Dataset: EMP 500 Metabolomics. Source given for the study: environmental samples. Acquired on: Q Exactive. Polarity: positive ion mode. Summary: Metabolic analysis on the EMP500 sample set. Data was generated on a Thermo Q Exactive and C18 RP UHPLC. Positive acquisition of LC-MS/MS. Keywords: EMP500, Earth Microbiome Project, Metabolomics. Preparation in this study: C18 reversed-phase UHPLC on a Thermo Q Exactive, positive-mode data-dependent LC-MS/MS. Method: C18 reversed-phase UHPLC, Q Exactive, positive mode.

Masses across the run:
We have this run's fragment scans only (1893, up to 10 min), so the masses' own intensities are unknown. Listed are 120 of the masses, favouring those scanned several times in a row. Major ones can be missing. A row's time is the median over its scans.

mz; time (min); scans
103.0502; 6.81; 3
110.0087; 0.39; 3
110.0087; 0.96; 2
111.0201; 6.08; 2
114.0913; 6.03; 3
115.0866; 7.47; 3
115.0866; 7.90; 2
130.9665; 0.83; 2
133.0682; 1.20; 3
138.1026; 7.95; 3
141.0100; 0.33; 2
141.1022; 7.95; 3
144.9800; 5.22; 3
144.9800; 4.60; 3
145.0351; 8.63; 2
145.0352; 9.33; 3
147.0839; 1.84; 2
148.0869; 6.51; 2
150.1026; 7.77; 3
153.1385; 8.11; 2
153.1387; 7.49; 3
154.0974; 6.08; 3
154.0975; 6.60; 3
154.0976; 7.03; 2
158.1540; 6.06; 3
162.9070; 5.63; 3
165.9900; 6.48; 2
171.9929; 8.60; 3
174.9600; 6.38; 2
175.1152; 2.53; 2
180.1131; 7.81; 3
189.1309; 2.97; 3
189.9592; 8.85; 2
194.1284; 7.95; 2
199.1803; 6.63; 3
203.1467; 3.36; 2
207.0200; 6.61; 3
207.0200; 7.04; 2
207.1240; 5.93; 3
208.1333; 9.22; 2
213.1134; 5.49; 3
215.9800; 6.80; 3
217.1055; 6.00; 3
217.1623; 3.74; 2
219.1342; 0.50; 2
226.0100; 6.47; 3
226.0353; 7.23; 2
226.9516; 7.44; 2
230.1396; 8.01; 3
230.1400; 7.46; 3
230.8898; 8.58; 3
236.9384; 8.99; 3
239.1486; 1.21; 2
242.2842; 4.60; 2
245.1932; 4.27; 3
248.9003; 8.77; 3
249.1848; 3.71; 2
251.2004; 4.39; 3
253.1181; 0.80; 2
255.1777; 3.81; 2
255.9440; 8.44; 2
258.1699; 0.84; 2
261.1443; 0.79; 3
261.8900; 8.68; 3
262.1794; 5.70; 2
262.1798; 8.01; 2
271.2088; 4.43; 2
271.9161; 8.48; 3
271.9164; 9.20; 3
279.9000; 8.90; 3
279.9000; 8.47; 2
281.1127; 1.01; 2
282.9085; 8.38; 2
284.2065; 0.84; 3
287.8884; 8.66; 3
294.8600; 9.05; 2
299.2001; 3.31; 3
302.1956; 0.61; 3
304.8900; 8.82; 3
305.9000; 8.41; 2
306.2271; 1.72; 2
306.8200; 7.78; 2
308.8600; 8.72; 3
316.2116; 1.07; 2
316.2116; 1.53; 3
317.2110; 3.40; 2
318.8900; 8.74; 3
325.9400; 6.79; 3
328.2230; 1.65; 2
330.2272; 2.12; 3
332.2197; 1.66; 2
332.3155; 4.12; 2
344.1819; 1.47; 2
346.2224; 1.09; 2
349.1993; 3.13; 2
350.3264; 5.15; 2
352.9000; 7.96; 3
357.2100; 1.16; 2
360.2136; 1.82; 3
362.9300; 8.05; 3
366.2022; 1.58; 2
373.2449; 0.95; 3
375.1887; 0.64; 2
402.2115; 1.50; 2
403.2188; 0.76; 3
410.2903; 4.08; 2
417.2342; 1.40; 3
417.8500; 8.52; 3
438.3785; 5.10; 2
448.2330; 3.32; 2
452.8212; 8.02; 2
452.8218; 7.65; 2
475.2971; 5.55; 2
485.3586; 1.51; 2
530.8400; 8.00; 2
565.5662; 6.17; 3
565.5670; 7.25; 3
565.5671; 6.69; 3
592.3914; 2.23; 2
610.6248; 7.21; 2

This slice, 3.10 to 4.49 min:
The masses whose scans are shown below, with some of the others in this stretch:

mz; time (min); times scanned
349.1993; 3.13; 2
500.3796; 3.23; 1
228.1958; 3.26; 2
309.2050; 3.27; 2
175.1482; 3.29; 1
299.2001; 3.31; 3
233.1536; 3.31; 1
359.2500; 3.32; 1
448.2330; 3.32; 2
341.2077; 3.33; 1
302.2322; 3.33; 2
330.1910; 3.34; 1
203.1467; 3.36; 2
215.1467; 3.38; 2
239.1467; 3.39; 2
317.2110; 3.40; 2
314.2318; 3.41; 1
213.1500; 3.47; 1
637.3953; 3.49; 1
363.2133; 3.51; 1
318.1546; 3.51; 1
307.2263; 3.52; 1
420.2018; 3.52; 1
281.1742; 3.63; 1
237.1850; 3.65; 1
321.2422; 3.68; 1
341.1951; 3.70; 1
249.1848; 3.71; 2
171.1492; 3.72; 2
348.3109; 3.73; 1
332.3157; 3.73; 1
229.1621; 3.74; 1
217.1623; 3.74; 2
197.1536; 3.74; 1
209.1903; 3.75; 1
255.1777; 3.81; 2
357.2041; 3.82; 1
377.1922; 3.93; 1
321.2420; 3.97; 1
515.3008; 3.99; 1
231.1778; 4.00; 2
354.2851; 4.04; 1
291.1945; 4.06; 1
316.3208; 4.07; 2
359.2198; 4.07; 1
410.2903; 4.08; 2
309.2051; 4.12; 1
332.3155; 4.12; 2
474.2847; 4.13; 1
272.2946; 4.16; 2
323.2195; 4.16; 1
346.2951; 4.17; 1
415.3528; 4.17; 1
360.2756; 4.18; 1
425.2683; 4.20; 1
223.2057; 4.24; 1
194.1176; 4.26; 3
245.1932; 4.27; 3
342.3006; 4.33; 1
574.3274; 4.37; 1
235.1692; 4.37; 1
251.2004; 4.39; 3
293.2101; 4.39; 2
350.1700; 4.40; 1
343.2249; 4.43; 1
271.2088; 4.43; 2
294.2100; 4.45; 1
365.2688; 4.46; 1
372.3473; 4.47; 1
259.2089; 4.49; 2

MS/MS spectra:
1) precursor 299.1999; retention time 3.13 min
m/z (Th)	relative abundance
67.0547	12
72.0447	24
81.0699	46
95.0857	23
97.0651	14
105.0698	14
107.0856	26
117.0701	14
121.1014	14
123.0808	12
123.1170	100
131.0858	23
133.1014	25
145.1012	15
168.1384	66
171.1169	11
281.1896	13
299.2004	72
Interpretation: The ion is C20H27O2+.
Peaks:
  67.0547 C5H7+
  81.0699 C6H9+
  95.0857 C7H11+
  97.0651 C6H9O+
  105.0698 C8H9+ (C12H18O2 lost)
  107.0856 C8H11+ (C12H16O2 lost)
  117.0701 C9H9+ (C11H18O2 lost)
  121.1014 C9H13+ (C11H14O2 lost)
  123.0808 C8H11O+ (C12H16O lost)
  123.1170 C9H15+ (C11H12O2 lost)
  131.0858 C10H11+ (C10H16O2 lost)
  133.1014 C10H13+ (C10H14O2 lost)
  145.1012 C11H13+ (C9H14O2 lost)
  171.1169 C13H15+ (C7H12O2 lost)
  281.1896 C20H25O+ (H2O lost)
  299.2004 C20H27O2+ (precursor)

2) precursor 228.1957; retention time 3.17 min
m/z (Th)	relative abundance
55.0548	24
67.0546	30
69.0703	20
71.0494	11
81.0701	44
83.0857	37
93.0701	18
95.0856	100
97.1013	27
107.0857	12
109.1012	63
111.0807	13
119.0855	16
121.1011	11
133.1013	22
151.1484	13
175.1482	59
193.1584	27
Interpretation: The ion is C13H26NO2+. Likely class: Fatty Acyls.
Peaks:
  55.0548 C4H7+ (C9H19NO2 lost)
  67.0546 C5H7+ (C8H19NO2 lost)
  69.0703 C5H9+ (C8H17NO2 lost)
  71.0494 C4H7O+ (C9H19NO lost)
  81.0701 C6H9+ (C7H17NO2 lost)
  83.0857 C6H11+ (C7H15NO2 lost)
  93.0701 C7H9+
  95.0856 C7H11+ (C6H15NO2 lost)
  97.1013 C7H13+ (C6H13NO2 lost)
  107.0857 C8H11+
  109.1012 C8H13+ (C5H13NO2 lost)
  111.0807 C7H11O+ (C6H15NO lost)
  119.0855 C9H11+
  121.1011 C9H13+
  133.1013 C10H13+
  151.1484 C11H19+ (C2H7NO2 lost)
  175.1482 C13H19+ (2 H2O + NH3 lost)
  193.1584 C13H21O+ (H2O + NH3 lost)

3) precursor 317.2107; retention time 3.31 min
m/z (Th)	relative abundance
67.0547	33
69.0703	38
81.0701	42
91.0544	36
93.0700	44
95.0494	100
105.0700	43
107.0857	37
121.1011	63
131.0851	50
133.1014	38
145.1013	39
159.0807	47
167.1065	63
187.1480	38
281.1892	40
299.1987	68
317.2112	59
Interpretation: The ion is C20H29O3+.
Peaks:
  67.0547 C5H7+
  69.0703 C5H9+
  81.0701 C6H9+
  91.0544 C7H7+
  93.0700 C7H9+
  95.0494 C6H7O+
  105.0700 C8H9+
  107.0857 C8H11+
  121.1011 C9H13+ (C11H16O3 lost)
  131.0851 C10H11+ (C10H18O3 lost)
  133.1014 C10H13+ (C10H16O3 lost)
  145.1013 C11H13+ (C9H16O3 lost)
  159.0807 C11H11O+ (C9H18O2 lost)
  167.1065 C10H15O2+ (C10H14O lost)
  187.1480 C14H19+ (C6H10O3 lost)
  281.1892 C20H25O+ (2 H2O lost)
  317.2112 C20H29O3+ (precursor)

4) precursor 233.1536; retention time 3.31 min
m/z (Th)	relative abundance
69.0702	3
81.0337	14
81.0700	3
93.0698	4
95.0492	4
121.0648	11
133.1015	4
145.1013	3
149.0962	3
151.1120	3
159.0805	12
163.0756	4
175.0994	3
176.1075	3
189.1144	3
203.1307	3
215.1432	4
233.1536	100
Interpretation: Likely formula C15H20O2 ([M+H]+, ion C15H21O2+).
Chance of each structure for C15H20O2 [M+H]+:
  4-(furan-2-yl)-6,8,9-trimethyl-3-oxabicyclo[3.3.1]non-6-ene, CC1=CC(C)C2COC(c3ccco3)C1C2C (0.07)
  1-(furan-3-yl)-4,8-dimethylnon-7-en-2-yn-4-ol, CC(C)=CCCC(C)(O)C#CCc1ccoc1 (0.05)
  not listed (0.88)
Peaks:
  69.0702 C5H9+ (C10H12O2 lost)
  81.0337 C5H5O+ (C10H16O lost)
  81.0700 C6H9+ (C9H12O2 lost)
  93.0698 C7H9+ (C8H12O2 lost)
  95.0492 C6H7O+ (C9H14O lost)
  121.0648 C8H9O+ (C7H12O lost)
  133.1015 C10H13+ (C5H8O2 lost)
  145.1013 C11H13+ (C4H8O2 lost)
  149.0962 C10H13O+ (C5H8O lost)
  151.1120 C10H15O+ (C5H6O lost)
  159.0805 C11H11O+ (C4H10O lost)
  163.0756 C10H11O2+ (C5H10 lost)
  215.1432 C15H19O+ (H2O lost)
  233.1536 C15H21O2+ (precursor)

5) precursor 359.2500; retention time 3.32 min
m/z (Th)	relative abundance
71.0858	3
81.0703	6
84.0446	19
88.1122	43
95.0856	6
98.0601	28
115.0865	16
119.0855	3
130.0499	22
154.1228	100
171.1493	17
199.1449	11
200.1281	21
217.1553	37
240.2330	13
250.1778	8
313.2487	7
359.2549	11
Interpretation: By mass alone: 130.0499 C5H8NO3+, 115.0865 C5H11N2O+, 95.0856 C7H11+, 88.1122 C5H14N+, 84.0446 C4H6NO+, 81.0703 C6H9+.

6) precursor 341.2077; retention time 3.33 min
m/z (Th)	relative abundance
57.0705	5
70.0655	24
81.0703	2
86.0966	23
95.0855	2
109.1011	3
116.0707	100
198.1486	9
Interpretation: Likely formula C17H28N2O5 ([M+H]+, ion C17H29N2O5+). Likely class: Carboxylic acids and derivatives.
Chance of each structure for C17H28N2O5 [M+H]+:
  CCC(C)C(=O)C(=O)NC(C(=O)N1CCCC1C(=O)O)C(C)CC (in silico) (0.08)
  CCC(C)C(NC(=O)C(=O)CC(C)C)C(=O)N1CCCC1C(=O)O (in silico) (0.03)
  not listed (0.89)
Peaks:
  57.0705 C4H9+
  70.0655 C4H8N+
  86.0966 C5H12N+
  116.0707 C5H10NO2+
  198.1486 C11H20NO2+ (C6H9NO3 lost)

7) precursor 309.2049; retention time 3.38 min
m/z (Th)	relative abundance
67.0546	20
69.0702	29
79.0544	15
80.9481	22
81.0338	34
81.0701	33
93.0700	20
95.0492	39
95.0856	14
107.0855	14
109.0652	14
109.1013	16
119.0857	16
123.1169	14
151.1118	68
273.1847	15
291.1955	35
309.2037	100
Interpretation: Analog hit: FA 18:3;O2 | [M+H-H2O]+ | delta +15.9949 | +O. Ion formula C18H29O4+. Reads as an extra oxygen (hydroxylated or oxidized form). The formula is firmer than the structure.
Peaks:
  67.0546 C5H7+
  69.0702 C5H9+
  79.0544 C6H7+
  81.0338 C5H5O+
  81.0701 C6H9+
  93.0700 C7H9+
  95.0492 C6H7O+
  95.0856 C7H11+
  107.0855 C8H11+
  109.0652 C7H9O+
  109.1013 C8H13+
  119.0857 C9H11+ (C9H18O4 lost)
  123.1169 C9H15+ (C9H14O4 lost)
  151.1118 C10H15O+ (C8H14O3 lost)
  291.1955 C18H27O3+ (H2O lost)
  309.2037 C18H29O4+ (precursor)

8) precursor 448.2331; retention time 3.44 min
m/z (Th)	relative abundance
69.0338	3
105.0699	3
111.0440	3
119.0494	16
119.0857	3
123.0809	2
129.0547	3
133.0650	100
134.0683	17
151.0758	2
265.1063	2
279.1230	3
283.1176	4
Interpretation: Likely formula C24H30O7 ([M+NH4]+, ion C24H34NO7+).
Peaks:
  119.0494 C8H7O+
  133.0650 C9H9O+

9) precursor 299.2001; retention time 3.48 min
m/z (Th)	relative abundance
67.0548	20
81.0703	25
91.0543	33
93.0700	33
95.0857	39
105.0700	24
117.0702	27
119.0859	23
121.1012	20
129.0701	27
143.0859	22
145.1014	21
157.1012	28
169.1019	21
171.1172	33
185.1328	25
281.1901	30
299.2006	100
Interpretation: The ion is C20H27O2+.
Peaks:
  67.0548 C5H7+
  81.0703 C6H9+
  91.0543 C7H7+
  93.0700 C7H9+
  95.0857 C7H11+
  105.0700 C8H9+ (C12H18O2 lost)
  117.0702 C9H9+ (C11H18O2 lost)
  119.0859 C9H11+ (C11H16O2 lost)
  121.1012 C9H13+ (C11H14O2 lost)
  129.0701 C10H9+ (C10H18O2 lost)
  143.0859 C11H11+ (C9H16O2 lost)
  145.1014 C11H13+ (C9H14O2 lost)
  157.1012 C12H13+ (C8H14O2 lost)
  169.1019 C13H13+ (C7H14O2 lost)
  171.1172 C13H15+ (C7H12O2 lost)
  185.1328 C14H17+ (C6H10O2 lost)
  281.1901 C20H25O+ (H2O lost)
  299.2006 C20H27O2+ (precursor)

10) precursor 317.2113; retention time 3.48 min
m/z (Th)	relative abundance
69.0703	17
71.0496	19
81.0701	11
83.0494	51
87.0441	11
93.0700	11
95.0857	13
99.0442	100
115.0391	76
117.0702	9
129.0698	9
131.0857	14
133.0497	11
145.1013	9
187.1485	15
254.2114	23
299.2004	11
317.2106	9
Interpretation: The ion is C20H29O3+.
Peaks:
  69.0703 C5H9+
  71.0496 C4H7O+
  81.0701 C6H9+
  83.0494 C5H7O+
  87.0441 C4H7O2+
  93.0700 C7H9+
  95.0857 C7H11+
  99.0442 C5H7O2+
  115.0391 C5H7O3+
  117.0702 C9H9+
  129.0698 C10H9+ (C10H20O3 lost)
  131.0857 C10H11+ (C10H18O3 lost)
  145.1013 C11H13+ (C9H16O3 lost)
  187.1485 C14H19+ (C6H10O3 lost)
  299.2004 C20H27O2+ (H2O lost)
  317.2106 C20H29O3+ (precursor)

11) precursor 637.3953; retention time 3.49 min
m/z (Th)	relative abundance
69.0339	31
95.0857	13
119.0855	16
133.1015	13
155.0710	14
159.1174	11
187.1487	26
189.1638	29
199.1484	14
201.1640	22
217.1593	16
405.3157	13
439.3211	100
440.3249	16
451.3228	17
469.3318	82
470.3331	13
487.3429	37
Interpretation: Likely formula C35H56O10 ([M+H]+, ion C35H57O10+).
Peaks:
  69.0339 C4H5O+
  95.0857 C7H11+
  119.0855 C9H11+
  133.1015 C10H13+
  155.0710 C8H11O3+
  159.1174 C12H15+
  187.1487 C14H19+
  189.1638 C14H21+
  199.1484 C15H19+
  201.1640 C15H21+
  217.1593 C15H21O+
  439.3211 C29H43O3+ (C6H14O7 lost)
  469.3318 C30H45O4+ (C5H12O6 lost)
  487.3429 C30H47O5+ (C5H10O5 lost)

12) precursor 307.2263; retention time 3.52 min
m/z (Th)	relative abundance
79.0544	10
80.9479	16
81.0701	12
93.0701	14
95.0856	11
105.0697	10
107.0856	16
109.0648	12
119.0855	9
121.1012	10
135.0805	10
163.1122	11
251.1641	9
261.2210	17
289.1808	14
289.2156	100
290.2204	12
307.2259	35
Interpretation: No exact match. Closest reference: Prostaglandin A1, CCCCCC(O)C=CC1C=CC(=O)C1CCCCCCC(=O)O ([M+H-H2O]+ 319.2268), shifted by -12.0000 (-C). That gives C19H31O3+. The formula is firmer than the structure.
Peaks:
  79.0544 C6H7+
  81.0701 C6H9+
  93.0701 C7H9+
  95.0856 C7H11+
  105.0697 C8H9+
  107.0856 C8H11+
  109.0648 C7H9O+ (C12H22O2 lost)
  119.0855 C9H11+ (C10H20O3 lost)
  121.1012 C9H13+ (C10H18O3 lost)
  135.0805 C9H11O+ (C10H20O2 lost)
  261.2210 C18H29O+ (CH2O2 lost)
  289.2156 C19H29O2+ (H2O lost)
  307.2259 C19H31O3+ (precursor)

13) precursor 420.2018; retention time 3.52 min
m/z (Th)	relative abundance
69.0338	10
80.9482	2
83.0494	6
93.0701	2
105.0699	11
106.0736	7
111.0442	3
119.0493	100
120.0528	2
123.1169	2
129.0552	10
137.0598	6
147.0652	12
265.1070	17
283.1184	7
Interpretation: Likely formula C22H26O7 ([M+NH4]+, ion C22H30NO7+). Likely class: Benzene and substituted derivatives.
Peaks:
  69.0338 C4H5O+
  83.0494 C5H7O+
  105.0699 C8H9+
  119.0493 C8H7O+
  129.0552 C6H9O3+
  137.0598 C8H9O2+
  147.0652 C6H11O4+
  265.1070 C14H17O5+ (C8H13NO2 lost)
  283.1184 C14H19O6+ (C8H11NO lost)

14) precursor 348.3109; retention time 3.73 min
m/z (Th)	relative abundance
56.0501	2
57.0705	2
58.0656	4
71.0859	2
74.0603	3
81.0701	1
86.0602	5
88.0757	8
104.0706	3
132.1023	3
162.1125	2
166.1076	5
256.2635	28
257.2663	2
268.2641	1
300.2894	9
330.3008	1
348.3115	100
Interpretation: The ion is C19H42NO4+. Likely class: Organonitrogen compounds.
Peaks:
  56.0501 C3H6N+
  57.0705 C4H9+
  58.0656 C3H8N+
  71.0859 C5H11+
  74.0603 C3H8NO+
  81.0701 C6H9+
  86.0602 C4H8NO+
  88.0757 C4H10NO+
  104.0706 C4H10NO2+
  132.1023 C6H14NO2+
  162.1125 C7H16NO3+ (C12H26O lost)
  166.1076 C6H16NO4+ (C13H26 lost)
  256.2635 C16H34NO+ (C3H8O3 lost)
  268.2641 C17H34NO+
  300.2894 C18H38NO2+ (CH4O2 lost)
  348.3115 C19H42NO4+ (precursor)

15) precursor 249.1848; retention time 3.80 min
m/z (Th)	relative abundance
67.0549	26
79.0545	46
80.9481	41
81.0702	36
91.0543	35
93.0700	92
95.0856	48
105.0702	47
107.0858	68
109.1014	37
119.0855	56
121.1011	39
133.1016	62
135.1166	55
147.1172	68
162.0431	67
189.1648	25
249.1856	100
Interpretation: The ion is C16H25O2+.
Peaks:
  67.0549 C5H7+ (C11H18O2 lost)
  79.0545 C6H7+ (C10H18O2 lost)
  81.0702 C6H9+ (C10H16O2 lost)
  91.0543 C7H7+ (C9H18O2 lost)
  93.0700 C7H9+ (C9H16O2 lost)
  95.0856 C7H11+ (C9H14O2 lost)
  105.0702 C8H9+ (C8H16O2 lost)
  107.0858 C8H11+ (C8H14O2 lost)
  109.1014 C8H13+ (C8H12O2 lost)
  119.0855 C9H11+ (C7H14O2 lost)
  121.1011 C9H13+ (C7H12O2 lost)
  133.1016 C10H13+ (C6H12O2 lost)
  135.1166 C10H15+ (C6H10O2 lost)
  147.1172 C11H15+ (C5H10O2 lost)
  189.1648 C14H21+ (C2H4O2 lost)
  249.1856 C16H25O2+ (precursor)

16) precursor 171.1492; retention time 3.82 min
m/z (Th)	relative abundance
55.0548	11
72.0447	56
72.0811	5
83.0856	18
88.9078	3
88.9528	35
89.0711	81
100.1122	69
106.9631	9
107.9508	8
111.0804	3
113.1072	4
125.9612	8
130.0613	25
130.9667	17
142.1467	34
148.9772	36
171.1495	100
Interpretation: Likely formula C9H18N2O ([M+H]+, ion C9H19N2O+).
Chance of each structure for C9H18N2O [M+H]+:
  3-Cyclohexyl-1,1-dimethylurea, CN(C)C(=O)NC1CCCCC1 (0.33)
  1-Cyclohexyl-3-ethylurea, CCNC(=O)NC1CCCCC1 (0.04)
  not listed (0.63)
Peaks:
  55.0548 C4H7+ (C5H12N2O lost)
  72.0447 C3H6NO+ (C6H13N lost)
  72.0811 C4H10N+ (C5H9NO lost)
  83.0856 C6H11+ (C3H8N2O lost)
  89.0711 C3H9N2O+ (C6H10 lost)
  100.1122 C6H14N+ (C3H5NO lost)
  113.1072 C6H13N2+ (C3H6O lost)
  171.1495 C9H19N2O+ (precursor)

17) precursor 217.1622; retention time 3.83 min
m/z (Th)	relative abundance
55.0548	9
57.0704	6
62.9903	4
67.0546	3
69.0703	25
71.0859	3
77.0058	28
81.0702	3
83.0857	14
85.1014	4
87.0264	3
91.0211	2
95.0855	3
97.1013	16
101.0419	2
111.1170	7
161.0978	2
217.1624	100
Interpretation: Likely formula C12H24OS ([M+H]+, ion C12H25OS+).
Chance of each structure for C12H24OS [M+H]+:
  CCCCCCCCCCCC=S=O (in silico) (0.10)
  not listed (0.90)
Peaks:
  55.0548 C4H7+ (C8H18OS lost)
  57.0704 C4H9+ (C8H16OS lost)
  62.9903 CH3OS+ (C11H22 lost)
  67.0546 C5H7+
  69.0703 C5H9+ (C7H16OS lost)
  71.0859 C5H11+ (C7H14OS lost)
  77.0058 C2H5OS+ (C10H20 lost)
  81.0702 C6H9+
  83.0857 C6H11+ (C6H14OS lost)
  85.1014 C6H13+ (C6H12OS lost)
  87.0264 C4H7S+ (C8H18O lost)
  91.0211 C3H7OS+ (C9H18 lost)
  95.0855 C7H11+
  97.1013 C7H13+ (C5H12OS lost)
  101.0419 C5H9S+ (C7H16O lost)
  111.1170 C8H15+ (C4H10OS lost)
  217.1624 C12H25OS+ (precursor)

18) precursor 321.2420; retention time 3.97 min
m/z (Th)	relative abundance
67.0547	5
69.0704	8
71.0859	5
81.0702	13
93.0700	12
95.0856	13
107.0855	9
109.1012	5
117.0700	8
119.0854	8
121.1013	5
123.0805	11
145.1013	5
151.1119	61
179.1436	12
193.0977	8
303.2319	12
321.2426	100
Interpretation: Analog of FA 18:4; mass difference +44.0262, +C2H4O. So [M+H]+ of C20H32O3. The link is tentative.
Peaks:
  67.0547 C5H7+
  69.0704 C5H9+
  71.0859 C5H11+
  81.0702 C6H9+
  93.0700 C7H9+
  95.0856 C7H11+
  107.0855 C8H11+
  109.1012 C8H13+
  117.0700 C9H9+
  119.0854 C9H11+
  121.1013 C9H13+
  123.0805 C8H11O+ (C12H22O2 lost)
  145.1013 C11H13+ (C9H20O3 lost)
  151.1119 C10H15O+ (C10H18O2 lost)
  179.1436 C12H19O+ (C8H14O2 lost)
  303.2319 C20H31O2+ (H2O lost)
  321.2426 C20H33O3+ (precursor)

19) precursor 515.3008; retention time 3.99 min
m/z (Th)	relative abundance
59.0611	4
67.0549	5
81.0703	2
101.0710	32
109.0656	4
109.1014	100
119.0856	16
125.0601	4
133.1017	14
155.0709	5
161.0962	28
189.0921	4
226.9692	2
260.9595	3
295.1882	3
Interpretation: The ion is C30H43O7+.
Chance of each structure for C30H42O7 [M+H]+:
  Cucurbitacin I, CC(C)(O)C=CC(=O)C(C)(O)C1C(O)CC2(C)C3CC=C4C(C=C(O)C(=O)C4(C)C)C3(C)C(=O)CC12C (0.17)
  Maltepolide A, COC1CC2OC1C=C(C)C(O)CC=CC=C(C)C(=O)C(C)C=C(C)C(=O)OC(C=CC1OC1C)C2C (0.06)
  Laulimalide, C=C1CC(C)CC2CC=CC(CC=CC(=O)OC(C(O)C=CC3CC(C)=CCO3)CC3OC3C(O)C1)O2 (0.03)
  not listed (0.74)
Peaks:
  67.0549 C5H7+
  109.0656 C7H9O+
  109.1014 C8H13+
  119.0856 C9H11+
  125.0601 C7H9O2+
  133.1017 C10H13+
  155.0709 C8H11O3+
  161.0962 C11H13O+
  189.0921 C12H13O2+

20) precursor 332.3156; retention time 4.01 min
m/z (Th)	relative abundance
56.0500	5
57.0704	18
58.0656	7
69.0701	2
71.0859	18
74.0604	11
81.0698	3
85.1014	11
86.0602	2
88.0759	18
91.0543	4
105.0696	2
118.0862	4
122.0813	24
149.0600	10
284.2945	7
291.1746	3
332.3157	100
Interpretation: The ion is C19H42NO3+. Likely class: Organonitrogen compounds.
Chance of each structure for C19H42NO3 [M]+:
  CCCCCCCCCCCCCCC[N+](O)(CCO)CCO (in silico) (0.15)
  not listed (0.85)
Peaks:
  56.0500 C3H6N+
  57.0704 C4H9+
  58.0656 C3H8N+
  69.0701 C5H9+
  71.0859 C5H11+
  74.0604 C3H8NO+
  81.0698 C6H9+
  85.1014 C6H13+
  86.0602 C4H8NO+
  88.0759 C4H10NO+
  91.0543 C7H7+
  105.0696 C8H9+
  118.0862 C5H12NO2+
  122.0813 C4H12NO3+
  284.2945 C18H38NO+ (CH4O2 lost)
  332.3157 C19H42NO3+ (precursor)

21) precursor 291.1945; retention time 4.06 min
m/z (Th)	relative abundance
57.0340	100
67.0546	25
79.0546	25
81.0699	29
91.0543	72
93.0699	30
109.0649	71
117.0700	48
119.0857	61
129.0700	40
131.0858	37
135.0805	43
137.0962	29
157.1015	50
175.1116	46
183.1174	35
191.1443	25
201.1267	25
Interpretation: The ion is C18H27O3+.
Peaks:
  57.0340 C3H5O+
  67.0546 C5H7+
  79.0546 C6H7+
  81.0699 C6H9+
  91.0543 C7H7+
  93.0699 C7H9+ (C11H18O3 lost)
  109.0649 C7H9O+ (C11H18O2 lost)
  117.0700 C9H9+ (C9H18O3 lost)
  119.0857 C9H11+ (C9H16O3 lost)
  129.0700 C10H9+ (C8H18O3 lost)
  131.0858 C10H11+ (C8H16O3 lost)
  135.0805 C9H11O+ (C9H16O2 lost)
  137.0962 C9H13O+ (C9H14O2 lost)
  157.1015 C12H13+ (C6H14O3 lost)
  175.1116 C12H15O+ (C6H12O2 lost)
  191.1443 C13H19O+ (C5H8O2 lost)
  201.1267 C14H17O+ (C4H10O2 lost)

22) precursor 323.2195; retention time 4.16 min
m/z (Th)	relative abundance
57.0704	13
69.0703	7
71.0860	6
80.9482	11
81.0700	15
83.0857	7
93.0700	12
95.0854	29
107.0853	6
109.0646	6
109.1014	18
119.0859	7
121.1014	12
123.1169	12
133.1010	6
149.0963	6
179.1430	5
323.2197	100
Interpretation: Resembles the [M+H-H2O]+ spectrum of FA 18:2;O (m/z 279.2319); the precursor differs by +CO2. Ion formula C19H31O4+. The link is tentative.
Peaks:
  57.0704 C4H9+
  69.0703 C5H9+
  71.0860 C5H11+
  81.0700 C6H9+
  83.0857 C6H11+
  93.0700 C7H9+
  95.0854 C7H11+
  107.0853 C8H11+
  109.1014 C8H13+
  119.0859 C9H11+
  121.1014 C9H13+
  123.1169 C9H15+
  133.1010 C10H13+ (C9H18O4 lost)
  149.0963 C10H13O+ (C9H18O3 lost)
  323.2197 C19H31O4+ (precursor)

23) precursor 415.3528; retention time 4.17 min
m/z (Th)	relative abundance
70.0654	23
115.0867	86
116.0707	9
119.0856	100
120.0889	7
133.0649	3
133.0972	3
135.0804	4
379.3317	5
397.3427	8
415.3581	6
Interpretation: Likely formula C23H46N2O4 ([M+H]+, ion C23H47N2O4+). Likely class: Carboxylic acids and derivatives.
Chance of each structure for C23H46N2O4 [M+H]+:
  3-hydroxyoctadecanoyl ornithine, CCCCCCCCCCCCCCCC(O)CC(=O)NC(CCCN)C(=O)O (0.19)
  not listed (0.81)
Peaks:
  70.0654 C4H8N+
  115.0867 C5H11N2O+
  116.0707 C5H10NO2+
  119.0856 C9H11+
  135.0804 C9H11O+
  379.3317 C23H43N2O2+ (2 H2O lost)
  397.3427 C23H45N2O3+ (H2O lost)
  415.3581 C23H47N2O4+ (precursor)

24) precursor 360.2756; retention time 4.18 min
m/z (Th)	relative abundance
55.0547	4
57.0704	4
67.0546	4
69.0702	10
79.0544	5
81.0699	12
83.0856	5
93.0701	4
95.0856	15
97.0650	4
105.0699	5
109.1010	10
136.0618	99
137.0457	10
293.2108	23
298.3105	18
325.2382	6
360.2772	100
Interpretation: Best ion formula, uncertain: C19H38NO5+. This scan alone may not settle the call.

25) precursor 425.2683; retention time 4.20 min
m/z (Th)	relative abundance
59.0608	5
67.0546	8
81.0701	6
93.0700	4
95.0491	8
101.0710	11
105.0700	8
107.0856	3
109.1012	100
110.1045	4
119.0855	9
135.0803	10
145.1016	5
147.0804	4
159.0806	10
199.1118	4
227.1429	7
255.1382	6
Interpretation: The ion is C27H37O4+. Likely class: Prenol lipids.
Peaks:
  67.0546 C5H7+
  81.0701 C6H9+
  93.0700 C7H9+
  95.0491 C6H7O+
  105.0700 C8H9+
  109.1012 C8H13+
  119.0855 C9H11+
  135.0803 C9H11O+
  145.1016 C11H13+
  159.0806 C11H11O+
  227.1429 C16H19O+ (C11H18O3 lost)
  255.1382 C17H19O2+ (C10H18O2 lost)

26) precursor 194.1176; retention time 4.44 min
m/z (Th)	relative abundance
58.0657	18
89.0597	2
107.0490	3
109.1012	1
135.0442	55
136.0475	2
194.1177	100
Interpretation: Likely formula C11H16NO2 ([M]+, ion C11H16NO2+).
Chance of each structure for C11H16NO2 [M]+:
  (4-carboxyphenyl)methyl-trimethylazanium, C[N+](C)(C)Cc1ccc(C(=O)O)cc1 (0.57)
  (3-carboxyphenyl)methyl-trimethylazanium, C[N+](C)(C)Cc1cccc(C(=O)O)c1 (0.06)
  not listed (0.37)
Peaks:
  58.0657 C3H8N+ (C8H8O2 lost)
  107.0490 C7H7O+ (C4H9NO lost)
  135.0442 C8H7O2+ (C3H9N lost)
  194.1177 C11H16NO2+ (precursor)

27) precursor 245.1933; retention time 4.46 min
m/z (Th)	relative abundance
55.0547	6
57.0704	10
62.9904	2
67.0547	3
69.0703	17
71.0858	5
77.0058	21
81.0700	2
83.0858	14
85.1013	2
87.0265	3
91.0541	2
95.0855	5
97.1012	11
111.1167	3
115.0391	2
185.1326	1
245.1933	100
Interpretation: Likely formula C14H28OS ([M+H]+, ion C14H29OS+).
Peaks:
  55.0547 C4H7+ (C10H22OS lost)
  57.0704 C4H9+ (C10H20OS lost)
  62.9904 CH3OS+ (C13H26 lost)
  67.0547 C5H7+
  69.0703 C5H9+ (C9H20OS lost)
  71.0858 C5H11+ (C9H18OS lost)
  77.0058 C2H5OS+ (C12H24 lost)
  81.0700 C6H9+
  83.0858 C6H11+ (C8H18OS lost)
  85.1013 C6H13+ (C8H16OS lost)
  87.0265 C4H7S+ (C10H22O lost)
  95.0855 C7H11+
  97.1012 C7H13+ (C7H16OS lost)
  111.1167 C8H15+ (C6H14OS lost)
  245.1933 C14H29OS+ (precursor)

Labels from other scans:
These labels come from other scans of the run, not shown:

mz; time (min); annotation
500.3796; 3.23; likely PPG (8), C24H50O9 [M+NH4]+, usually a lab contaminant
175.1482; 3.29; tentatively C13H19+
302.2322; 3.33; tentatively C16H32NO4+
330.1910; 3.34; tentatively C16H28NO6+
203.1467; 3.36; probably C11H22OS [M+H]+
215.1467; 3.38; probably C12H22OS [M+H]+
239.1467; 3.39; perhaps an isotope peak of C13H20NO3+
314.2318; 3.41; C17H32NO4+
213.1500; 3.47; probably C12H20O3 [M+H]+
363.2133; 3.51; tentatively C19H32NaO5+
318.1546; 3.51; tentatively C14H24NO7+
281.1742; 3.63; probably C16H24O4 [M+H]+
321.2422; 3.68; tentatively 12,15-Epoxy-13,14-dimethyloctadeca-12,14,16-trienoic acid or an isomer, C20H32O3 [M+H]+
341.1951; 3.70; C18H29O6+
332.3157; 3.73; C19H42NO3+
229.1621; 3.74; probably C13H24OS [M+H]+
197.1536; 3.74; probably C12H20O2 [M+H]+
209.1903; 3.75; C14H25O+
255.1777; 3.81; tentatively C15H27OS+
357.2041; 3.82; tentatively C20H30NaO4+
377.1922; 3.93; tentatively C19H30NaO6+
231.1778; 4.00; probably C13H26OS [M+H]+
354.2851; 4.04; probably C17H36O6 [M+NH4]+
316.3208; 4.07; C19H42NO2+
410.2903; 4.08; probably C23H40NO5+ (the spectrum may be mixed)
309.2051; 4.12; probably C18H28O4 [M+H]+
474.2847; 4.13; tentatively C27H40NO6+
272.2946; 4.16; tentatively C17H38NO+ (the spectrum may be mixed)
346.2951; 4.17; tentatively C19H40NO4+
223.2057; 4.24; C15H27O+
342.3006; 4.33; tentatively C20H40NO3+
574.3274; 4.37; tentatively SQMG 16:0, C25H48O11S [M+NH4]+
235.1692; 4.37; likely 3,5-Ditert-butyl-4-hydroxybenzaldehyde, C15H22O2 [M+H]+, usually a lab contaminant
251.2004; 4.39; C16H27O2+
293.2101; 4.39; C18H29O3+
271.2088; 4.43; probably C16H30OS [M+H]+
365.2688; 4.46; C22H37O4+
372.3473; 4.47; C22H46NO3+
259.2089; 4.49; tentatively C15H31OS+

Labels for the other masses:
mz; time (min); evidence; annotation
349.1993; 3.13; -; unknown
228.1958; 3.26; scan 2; C13H26NO2+
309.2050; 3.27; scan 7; C18H29O4+
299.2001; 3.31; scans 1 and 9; C20H27O2+
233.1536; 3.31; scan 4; probably C15H20O2 [M+H]+
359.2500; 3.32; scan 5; unknown
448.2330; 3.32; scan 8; probably C24H30O7 [M+NH4]+
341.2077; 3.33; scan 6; probably C17H28N2O5 [M+H]+
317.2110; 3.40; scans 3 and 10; C20H29O3+
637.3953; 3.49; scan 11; probably C35H56O10 [M+H]+
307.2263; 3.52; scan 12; C19H31O3+
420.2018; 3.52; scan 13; probably C22H26O7 [M+NH4]+
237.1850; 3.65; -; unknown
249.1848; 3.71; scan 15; C16H25O2+
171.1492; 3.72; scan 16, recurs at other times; probably C9H18N2O [M+H]+ (perhaps background, or a peak's tail)
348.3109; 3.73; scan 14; C19H42NO4+
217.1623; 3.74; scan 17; probably C12H24OS [M+H]+
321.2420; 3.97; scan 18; probably C20H32O3 [M+H]+
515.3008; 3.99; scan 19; C30H43O7+
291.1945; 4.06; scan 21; C18H27O3+
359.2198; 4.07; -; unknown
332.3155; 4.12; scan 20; C19H42NO3+
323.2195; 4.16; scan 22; C19H31O4+
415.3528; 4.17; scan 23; probably C23H46N2O4 [M+H]+
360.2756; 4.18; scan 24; tentatively C19H38NO5+
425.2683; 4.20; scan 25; C27H37O4+
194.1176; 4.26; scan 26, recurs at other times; probably C11H16NO2 [M]+ (perhaps background, or a peak's tail)
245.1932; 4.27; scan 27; probably C14H28OS [M+H]+
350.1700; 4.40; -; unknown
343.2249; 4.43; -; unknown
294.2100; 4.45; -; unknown